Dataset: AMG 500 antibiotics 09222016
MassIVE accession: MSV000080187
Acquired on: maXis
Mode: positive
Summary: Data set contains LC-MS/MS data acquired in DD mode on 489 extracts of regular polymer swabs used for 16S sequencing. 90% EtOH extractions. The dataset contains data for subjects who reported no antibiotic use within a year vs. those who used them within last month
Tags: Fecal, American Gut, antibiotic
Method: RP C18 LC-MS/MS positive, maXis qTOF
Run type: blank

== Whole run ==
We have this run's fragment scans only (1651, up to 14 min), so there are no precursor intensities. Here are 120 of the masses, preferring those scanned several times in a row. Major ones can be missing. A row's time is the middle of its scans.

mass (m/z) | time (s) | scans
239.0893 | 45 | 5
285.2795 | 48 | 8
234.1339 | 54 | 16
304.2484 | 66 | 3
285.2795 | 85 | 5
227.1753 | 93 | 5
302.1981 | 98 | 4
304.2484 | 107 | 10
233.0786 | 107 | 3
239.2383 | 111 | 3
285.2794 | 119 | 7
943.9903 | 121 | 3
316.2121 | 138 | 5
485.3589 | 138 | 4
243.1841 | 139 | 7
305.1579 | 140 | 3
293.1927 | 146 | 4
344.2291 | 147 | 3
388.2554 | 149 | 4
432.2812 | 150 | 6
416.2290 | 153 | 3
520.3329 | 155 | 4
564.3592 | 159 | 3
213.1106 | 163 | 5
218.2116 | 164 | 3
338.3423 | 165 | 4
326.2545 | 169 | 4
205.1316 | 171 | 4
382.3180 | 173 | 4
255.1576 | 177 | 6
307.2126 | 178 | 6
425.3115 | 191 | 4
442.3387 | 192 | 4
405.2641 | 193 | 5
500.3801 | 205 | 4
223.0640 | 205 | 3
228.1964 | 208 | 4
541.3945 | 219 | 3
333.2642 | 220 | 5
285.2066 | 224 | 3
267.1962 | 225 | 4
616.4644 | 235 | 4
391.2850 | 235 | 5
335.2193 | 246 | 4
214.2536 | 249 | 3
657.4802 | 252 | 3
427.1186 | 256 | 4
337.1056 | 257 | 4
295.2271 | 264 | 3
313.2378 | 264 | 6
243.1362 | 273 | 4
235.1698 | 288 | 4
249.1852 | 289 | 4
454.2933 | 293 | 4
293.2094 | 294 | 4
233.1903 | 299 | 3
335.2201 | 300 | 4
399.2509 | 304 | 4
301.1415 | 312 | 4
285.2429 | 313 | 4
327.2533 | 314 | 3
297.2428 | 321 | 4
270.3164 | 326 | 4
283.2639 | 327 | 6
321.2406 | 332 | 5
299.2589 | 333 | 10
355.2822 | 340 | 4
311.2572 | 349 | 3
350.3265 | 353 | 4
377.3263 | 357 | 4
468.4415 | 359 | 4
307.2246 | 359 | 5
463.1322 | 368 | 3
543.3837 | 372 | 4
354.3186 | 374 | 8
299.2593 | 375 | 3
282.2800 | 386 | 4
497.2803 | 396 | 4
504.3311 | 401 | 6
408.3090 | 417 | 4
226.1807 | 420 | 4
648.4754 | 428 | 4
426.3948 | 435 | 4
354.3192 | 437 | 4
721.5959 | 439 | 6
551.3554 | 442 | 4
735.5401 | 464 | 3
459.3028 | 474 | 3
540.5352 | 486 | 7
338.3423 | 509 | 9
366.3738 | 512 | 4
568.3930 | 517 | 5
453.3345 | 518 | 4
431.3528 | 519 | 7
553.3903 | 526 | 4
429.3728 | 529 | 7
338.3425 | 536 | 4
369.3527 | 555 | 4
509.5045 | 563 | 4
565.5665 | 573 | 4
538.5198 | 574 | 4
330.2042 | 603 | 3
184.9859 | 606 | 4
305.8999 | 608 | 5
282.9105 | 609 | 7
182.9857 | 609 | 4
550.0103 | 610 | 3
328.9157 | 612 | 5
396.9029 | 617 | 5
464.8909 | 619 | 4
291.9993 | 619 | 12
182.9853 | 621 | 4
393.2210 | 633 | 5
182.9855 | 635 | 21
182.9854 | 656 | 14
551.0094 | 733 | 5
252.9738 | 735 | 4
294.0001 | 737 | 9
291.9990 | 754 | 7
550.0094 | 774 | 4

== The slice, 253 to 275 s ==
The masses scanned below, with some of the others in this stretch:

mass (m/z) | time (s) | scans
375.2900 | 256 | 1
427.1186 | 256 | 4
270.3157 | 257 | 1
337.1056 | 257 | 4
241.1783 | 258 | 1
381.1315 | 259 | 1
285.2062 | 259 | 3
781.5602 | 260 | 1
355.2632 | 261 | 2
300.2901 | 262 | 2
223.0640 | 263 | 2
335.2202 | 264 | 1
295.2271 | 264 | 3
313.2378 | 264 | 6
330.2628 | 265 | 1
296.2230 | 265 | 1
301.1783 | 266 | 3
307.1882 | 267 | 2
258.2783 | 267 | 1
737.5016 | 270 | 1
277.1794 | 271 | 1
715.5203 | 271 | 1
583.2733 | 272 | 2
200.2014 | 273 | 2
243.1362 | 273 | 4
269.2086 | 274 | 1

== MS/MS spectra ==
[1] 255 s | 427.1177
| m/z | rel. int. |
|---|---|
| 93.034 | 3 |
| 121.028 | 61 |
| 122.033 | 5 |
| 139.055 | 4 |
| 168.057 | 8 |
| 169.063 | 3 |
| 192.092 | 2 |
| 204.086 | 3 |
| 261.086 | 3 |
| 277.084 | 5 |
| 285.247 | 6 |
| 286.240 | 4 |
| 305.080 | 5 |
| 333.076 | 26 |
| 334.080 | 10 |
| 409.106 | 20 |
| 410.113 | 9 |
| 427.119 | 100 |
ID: Best ion formula, uncertain: C26H19O6+.
Assigned peaks: 93.034: C6H5O+; 121.028: C7H5O2+; 139.055: C11H7+; 168.057: C12H8O+•; 277.084: C18H13O3+ (C8H6O3 lost); 305.080: C19H13O4+ (C7H6O2 lost); 333.076: C20H13O5+ (C6H6O lost); 409.106: C26H17O5+ (H2O lost); 410.113: C26H18O5+•; 427.119: C26H19O6+ precursor

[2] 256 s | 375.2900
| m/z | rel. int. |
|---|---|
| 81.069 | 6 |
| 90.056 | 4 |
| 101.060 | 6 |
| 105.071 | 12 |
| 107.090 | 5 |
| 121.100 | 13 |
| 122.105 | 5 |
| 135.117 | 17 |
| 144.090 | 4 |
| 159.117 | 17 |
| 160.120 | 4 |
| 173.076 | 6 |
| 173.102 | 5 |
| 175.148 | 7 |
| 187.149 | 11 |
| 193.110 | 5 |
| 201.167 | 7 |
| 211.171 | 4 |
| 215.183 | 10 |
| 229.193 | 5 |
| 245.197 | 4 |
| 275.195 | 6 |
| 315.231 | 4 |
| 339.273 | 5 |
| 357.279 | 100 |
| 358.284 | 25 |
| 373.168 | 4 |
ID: The ion is C24H39O3+. Likely class: Steroids and steroid derivatives.
Assigned peaks: 81.069: C6H9+; 101.060: C5H9O2+; 121.100: C9H13+; 135.117: C10H15+; 159.117: C12H15+; 175.148: C13H19+; 187.149: C14H19+ (C10H20O3 lost); 315.231: C21H31O2+ (C3H8O lost); 357.279: C24H37O2+ (H2O lost)

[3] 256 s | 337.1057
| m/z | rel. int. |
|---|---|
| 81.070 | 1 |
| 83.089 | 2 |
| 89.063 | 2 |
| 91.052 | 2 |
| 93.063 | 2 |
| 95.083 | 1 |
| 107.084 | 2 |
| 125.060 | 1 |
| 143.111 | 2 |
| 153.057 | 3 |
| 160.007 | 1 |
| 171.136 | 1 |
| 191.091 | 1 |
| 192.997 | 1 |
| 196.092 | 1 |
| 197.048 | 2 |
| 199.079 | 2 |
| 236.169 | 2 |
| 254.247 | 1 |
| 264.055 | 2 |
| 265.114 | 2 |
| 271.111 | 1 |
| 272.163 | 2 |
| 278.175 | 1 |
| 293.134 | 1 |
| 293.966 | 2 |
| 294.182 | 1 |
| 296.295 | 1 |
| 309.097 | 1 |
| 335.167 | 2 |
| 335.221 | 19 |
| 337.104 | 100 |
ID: Best ion formula, uncertain: C18H18NaO5+. Another ion of the same compound would help confirm this.

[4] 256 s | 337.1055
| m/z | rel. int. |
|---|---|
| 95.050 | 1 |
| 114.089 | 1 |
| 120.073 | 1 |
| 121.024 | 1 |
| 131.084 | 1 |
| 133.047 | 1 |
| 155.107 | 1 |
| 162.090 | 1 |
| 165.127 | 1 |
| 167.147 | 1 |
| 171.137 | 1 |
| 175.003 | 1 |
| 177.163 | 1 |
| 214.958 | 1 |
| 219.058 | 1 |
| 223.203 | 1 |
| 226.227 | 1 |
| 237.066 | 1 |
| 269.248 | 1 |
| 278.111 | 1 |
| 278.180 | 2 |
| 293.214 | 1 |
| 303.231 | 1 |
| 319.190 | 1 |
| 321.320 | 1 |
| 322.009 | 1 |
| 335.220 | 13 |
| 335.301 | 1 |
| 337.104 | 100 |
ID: Best ion formula, uncertain: C18H18NaO5+. Another ion of the same compound would help confirm this.

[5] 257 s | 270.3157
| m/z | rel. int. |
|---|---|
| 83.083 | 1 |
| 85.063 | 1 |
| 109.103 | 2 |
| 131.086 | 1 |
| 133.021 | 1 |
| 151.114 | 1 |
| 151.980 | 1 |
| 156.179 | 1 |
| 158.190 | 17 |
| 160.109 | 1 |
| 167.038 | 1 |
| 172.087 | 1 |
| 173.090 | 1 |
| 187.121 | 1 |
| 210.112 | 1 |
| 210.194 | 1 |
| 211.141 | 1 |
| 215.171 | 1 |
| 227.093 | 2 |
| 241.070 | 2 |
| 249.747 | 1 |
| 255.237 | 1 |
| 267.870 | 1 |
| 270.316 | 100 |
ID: The ion is C18H40N+. Likely class: Organonitrogen compounds.
Assigned peaks: 158.190: C10H24N+ (C8H16 lost); 270.316: C18H40N+ precursor

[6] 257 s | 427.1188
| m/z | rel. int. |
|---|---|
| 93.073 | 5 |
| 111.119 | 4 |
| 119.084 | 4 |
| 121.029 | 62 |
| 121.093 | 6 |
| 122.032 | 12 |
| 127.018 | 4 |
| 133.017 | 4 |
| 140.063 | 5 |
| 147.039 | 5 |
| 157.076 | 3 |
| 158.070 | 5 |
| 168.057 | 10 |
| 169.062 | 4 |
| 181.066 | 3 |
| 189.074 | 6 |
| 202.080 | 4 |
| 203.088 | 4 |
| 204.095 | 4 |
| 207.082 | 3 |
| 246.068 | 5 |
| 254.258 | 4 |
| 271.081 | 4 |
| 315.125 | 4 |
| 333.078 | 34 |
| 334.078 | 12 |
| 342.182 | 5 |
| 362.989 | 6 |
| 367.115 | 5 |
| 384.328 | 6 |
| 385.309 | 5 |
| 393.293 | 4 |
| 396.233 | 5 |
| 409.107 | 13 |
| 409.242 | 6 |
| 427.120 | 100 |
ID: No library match. Formula: undetermined. Losses from the precursor: H2O to 409.107. By mass alone: 157.076 C10H9N2+.

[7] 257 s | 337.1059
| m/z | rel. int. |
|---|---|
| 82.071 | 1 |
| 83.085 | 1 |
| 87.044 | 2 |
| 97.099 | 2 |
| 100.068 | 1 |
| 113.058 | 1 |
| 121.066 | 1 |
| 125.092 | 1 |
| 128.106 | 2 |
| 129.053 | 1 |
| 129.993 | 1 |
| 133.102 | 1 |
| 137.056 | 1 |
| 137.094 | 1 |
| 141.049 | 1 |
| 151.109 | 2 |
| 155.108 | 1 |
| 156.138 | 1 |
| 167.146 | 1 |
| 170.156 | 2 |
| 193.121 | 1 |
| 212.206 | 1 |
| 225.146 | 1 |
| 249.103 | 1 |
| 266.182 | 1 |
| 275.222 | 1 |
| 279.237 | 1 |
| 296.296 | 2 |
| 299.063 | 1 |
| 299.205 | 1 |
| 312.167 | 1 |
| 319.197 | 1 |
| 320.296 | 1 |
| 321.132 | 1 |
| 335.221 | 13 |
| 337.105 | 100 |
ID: Best ion formula, uncertain: C18H18NaO5+. Another ion of the same compound would help confirm this.

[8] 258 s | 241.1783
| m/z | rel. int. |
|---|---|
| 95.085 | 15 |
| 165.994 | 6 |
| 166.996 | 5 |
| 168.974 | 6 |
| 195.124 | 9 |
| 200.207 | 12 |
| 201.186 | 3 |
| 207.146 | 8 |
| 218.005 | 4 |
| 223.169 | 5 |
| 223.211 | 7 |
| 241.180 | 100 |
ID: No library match. Formula: undetermined. Losses from the precursor: H2O to 223.169. By mass alone: 95.085 C7H11+.

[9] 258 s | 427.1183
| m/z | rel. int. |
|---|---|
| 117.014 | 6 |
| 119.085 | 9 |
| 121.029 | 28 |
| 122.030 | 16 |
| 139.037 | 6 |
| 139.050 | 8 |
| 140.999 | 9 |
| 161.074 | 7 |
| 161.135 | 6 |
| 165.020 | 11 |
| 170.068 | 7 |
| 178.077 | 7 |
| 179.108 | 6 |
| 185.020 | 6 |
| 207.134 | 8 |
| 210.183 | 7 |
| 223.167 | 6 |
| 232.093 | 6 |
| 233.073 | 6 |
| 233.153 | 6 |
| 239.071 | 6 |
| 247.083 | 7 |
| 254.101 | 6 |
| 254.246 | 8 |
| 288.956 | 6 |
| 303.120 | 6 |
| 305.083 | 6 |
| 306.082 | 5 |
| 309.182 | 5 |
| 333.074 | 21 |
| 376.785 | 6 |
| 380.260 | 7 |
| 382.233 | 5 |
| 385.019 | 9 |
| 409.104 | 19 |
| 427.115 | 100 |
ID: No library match. Formula: undetermined. By mass alone: 139.050 C6H7N2O2+, 119.085 C9H11+.

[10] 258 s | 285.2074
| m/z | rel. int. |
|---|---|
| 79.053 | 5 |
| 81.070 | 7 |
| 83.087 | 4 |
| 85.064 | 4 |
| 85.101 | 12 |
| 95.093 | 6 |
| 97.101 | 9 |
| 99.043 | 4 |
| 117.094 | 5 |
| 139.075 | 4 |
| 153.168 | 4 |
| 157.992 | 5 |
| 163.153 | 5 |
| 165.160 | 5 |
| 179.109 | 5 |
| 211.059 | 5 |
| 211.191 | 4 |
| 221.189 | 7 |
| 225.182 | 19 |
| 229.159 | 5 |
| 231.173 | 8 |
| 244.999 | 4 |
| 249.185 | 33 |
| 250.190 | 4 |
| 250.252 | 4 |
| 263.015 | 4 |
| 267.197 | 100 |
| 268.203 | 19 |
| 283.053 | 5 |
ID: Best ion formula, uncertain: C16H29O4+.
Assigned peaks: 79.053: C6H7+; 81.070: C6H9+; 85.064: C5H9O+; 85.101: C6H13+; 97.101: C7H13+ (C9H16O4 lost); 139.075: C8H11O2+ (C8H18O2 lost); 221.189: C15H25O+ (CH2O2 + H2O lost); 231.173: C16H23O+ (3 H2O lost); 249.185: C16H25O2+ (2 H2O lost); 267.197: C16H27O3+ (H2O lost)

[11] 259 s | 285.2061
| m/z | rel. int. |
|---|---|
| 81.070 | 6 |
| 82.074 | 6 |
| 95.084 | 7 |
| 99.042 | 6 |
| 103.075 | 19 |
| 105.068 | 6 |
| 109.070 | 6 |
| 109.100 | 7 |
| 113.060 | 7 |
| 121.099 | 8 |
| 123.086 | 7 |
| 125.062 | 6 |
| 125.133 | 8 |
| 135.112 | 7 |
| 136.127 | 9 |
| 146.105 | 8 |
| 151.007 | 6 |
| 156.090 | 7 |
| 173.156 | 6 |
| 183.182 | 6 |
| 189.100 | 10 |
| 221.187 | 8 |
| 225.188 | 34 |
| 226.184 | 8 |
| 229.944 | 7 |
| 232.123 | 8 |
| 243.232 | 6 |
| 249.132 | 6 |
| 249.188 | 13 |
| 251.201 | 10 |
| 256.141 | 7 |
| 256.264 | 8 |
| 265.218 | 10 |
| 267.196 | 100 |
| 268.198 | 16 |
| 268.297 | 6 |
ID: C16H29O4+; most likely C16H28O4 as [M+H]+. No structure assigned.
Assigned peaks: 81.070: C6H9+; 103.075: C5H11O2+ (C11H18O2 lost); 113.060: C6H9O2+ (C10H20O2 lost); 125.133: C9H17+ (C7H12O4 lost); 267.196: C16H27O3+ (H2O lost)

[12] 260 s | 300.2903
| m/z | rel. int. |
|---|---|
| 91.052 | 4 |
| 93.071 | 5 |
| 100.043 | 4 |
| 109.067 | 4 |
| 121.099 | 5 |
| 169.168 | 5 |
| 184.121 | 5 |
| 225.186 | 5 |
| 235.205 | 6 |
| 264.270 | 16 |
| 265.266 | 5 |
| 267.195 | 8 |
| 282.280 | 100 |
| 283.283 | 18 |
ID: C18H38NO2+; most likely C18H37NO2 as [M+H]+. No structure assigned.
Assigned peaks: 264.270: C18H34N+ (2 H2O lost); 282.280: C18H36NO+ (H2O lost)

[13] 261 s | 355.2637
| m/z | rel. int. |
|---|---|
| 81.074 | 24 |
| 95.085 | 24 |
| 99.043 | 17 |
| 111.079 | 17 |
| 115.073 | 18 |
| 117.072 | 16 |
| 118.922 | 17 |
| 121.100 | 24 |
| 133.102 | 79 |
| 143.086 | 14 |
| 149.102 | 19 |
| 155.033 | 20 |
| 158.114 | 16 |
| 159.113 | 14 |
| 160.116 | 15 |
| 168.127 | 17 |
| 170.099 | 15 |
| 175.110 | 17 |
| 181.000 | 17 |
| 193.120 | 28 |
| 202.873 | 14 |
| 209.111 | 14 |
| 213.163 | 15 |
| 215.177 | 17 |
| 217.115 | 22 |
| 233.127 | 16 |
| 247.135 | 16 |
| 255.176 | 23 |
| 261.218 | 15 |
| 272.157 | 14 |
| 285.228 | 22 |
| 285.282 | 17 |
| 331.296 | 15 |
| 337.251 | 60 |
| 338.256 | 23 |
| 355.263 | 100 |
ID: The ion is C24H35O2+. Some main peaks are unassigned, so the spectrum may be mixed.

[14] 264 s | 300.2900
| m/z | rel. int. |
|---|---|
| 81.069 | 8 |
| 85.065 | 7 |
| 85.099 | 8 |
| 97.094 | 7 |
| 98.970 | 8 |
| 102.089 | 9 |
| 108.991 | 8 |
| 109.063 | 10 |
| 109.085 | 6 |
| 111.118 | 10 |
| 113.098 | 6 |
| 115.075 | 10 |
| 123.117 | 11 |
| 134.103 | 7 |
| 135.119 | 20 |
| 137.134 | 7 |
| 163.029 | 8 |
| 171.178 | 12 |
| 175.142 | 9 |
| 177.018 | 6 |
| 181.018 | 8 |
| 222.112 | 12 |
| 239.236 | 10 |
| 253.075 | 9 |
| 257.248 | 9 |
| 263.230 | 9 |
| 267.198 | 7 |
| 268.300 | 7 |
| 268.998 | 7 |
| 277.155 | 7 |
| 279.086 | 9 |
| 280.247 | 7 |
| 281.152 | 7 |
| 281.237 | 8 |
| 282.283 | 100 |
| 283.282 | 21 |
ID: The ion is C18H38NO2+.

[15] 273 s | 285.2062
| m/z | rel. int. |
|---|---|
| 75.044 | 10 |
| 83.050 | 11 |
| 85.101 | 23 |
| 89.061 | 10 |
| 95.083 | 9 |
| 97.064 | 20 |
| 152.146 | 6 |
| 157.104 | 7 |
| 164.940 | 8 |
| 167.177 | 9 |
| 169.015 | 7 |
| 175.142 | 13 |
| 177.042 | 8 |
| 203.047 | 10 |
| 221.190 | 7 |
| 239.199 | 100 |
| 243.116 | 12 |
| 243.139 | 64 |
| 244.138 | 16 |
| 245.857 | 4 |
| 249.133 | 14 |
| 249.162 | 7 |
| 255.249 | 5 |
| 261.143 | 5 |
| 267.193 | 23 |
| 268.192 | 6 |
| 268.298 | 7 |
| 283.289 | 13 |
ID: C16H29O4+; most likely C16H28O4 as [M+H]+. No structure assigned.

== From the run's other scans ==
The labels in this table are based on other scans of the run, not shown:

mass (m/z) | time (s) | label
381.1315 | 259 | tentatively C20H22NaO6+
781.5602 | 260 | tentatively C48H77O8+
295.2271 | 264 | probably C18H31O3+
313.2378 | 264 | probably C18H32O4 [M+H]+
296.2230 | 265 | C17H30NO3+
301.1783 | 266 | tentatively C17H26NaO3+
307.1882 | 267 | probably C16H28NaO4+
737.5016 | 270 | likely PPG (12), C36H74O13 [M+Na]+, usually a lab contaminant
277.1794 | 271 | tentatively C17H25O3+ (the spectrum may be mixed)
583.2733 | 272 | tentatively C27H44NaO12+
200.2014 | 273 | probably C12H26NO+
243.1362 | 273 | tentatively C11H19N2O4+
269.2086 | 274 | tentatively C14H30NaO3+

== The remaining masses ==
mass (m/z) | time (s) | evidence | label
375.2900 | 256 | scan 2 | C24H39O3+
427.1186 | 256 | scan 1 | tentatively C26H19O6+
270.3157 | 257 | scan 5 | C18H40N+
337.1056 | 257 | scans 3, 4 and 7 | tentatively C18H18NaO5+
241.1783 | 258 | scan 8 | unknown
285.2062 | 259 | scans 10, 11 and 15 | probably C16H28O4 [M+H]+
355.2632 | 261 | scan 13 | probably C24H35O2+ (the spectrum may be mixed)
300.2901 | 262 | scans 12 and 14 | probably C18H37NO2 [M+H]+
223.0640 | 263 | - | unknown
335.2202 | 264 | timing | probably [M+Na]+ of the molecule that gives 313.2378 (C18H32O4)
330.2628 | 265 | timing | probably [M+NH4]+ of the molecule that gives 313.2378 (C18H32O4)
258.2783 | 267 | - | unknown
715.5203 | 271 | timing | probably [M+H]+ of the molecule that gives 737.5016 (likely PPG (12)), usually a lab contaminant

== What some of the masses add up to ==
- At 264 s, 3 masses probably come from one molecule, C18H32O4: 313.2378 [M+H]+, 335.2202 [M+Na]+ and 330.2628 [M+NH4]+.
- At 270 s, 2 masses probably come from one molecule, likely PPG (12) (C36H74O13), usually a lab contaminant: 737.5016 [M+Na]+ and 715.5203 [M+H]+.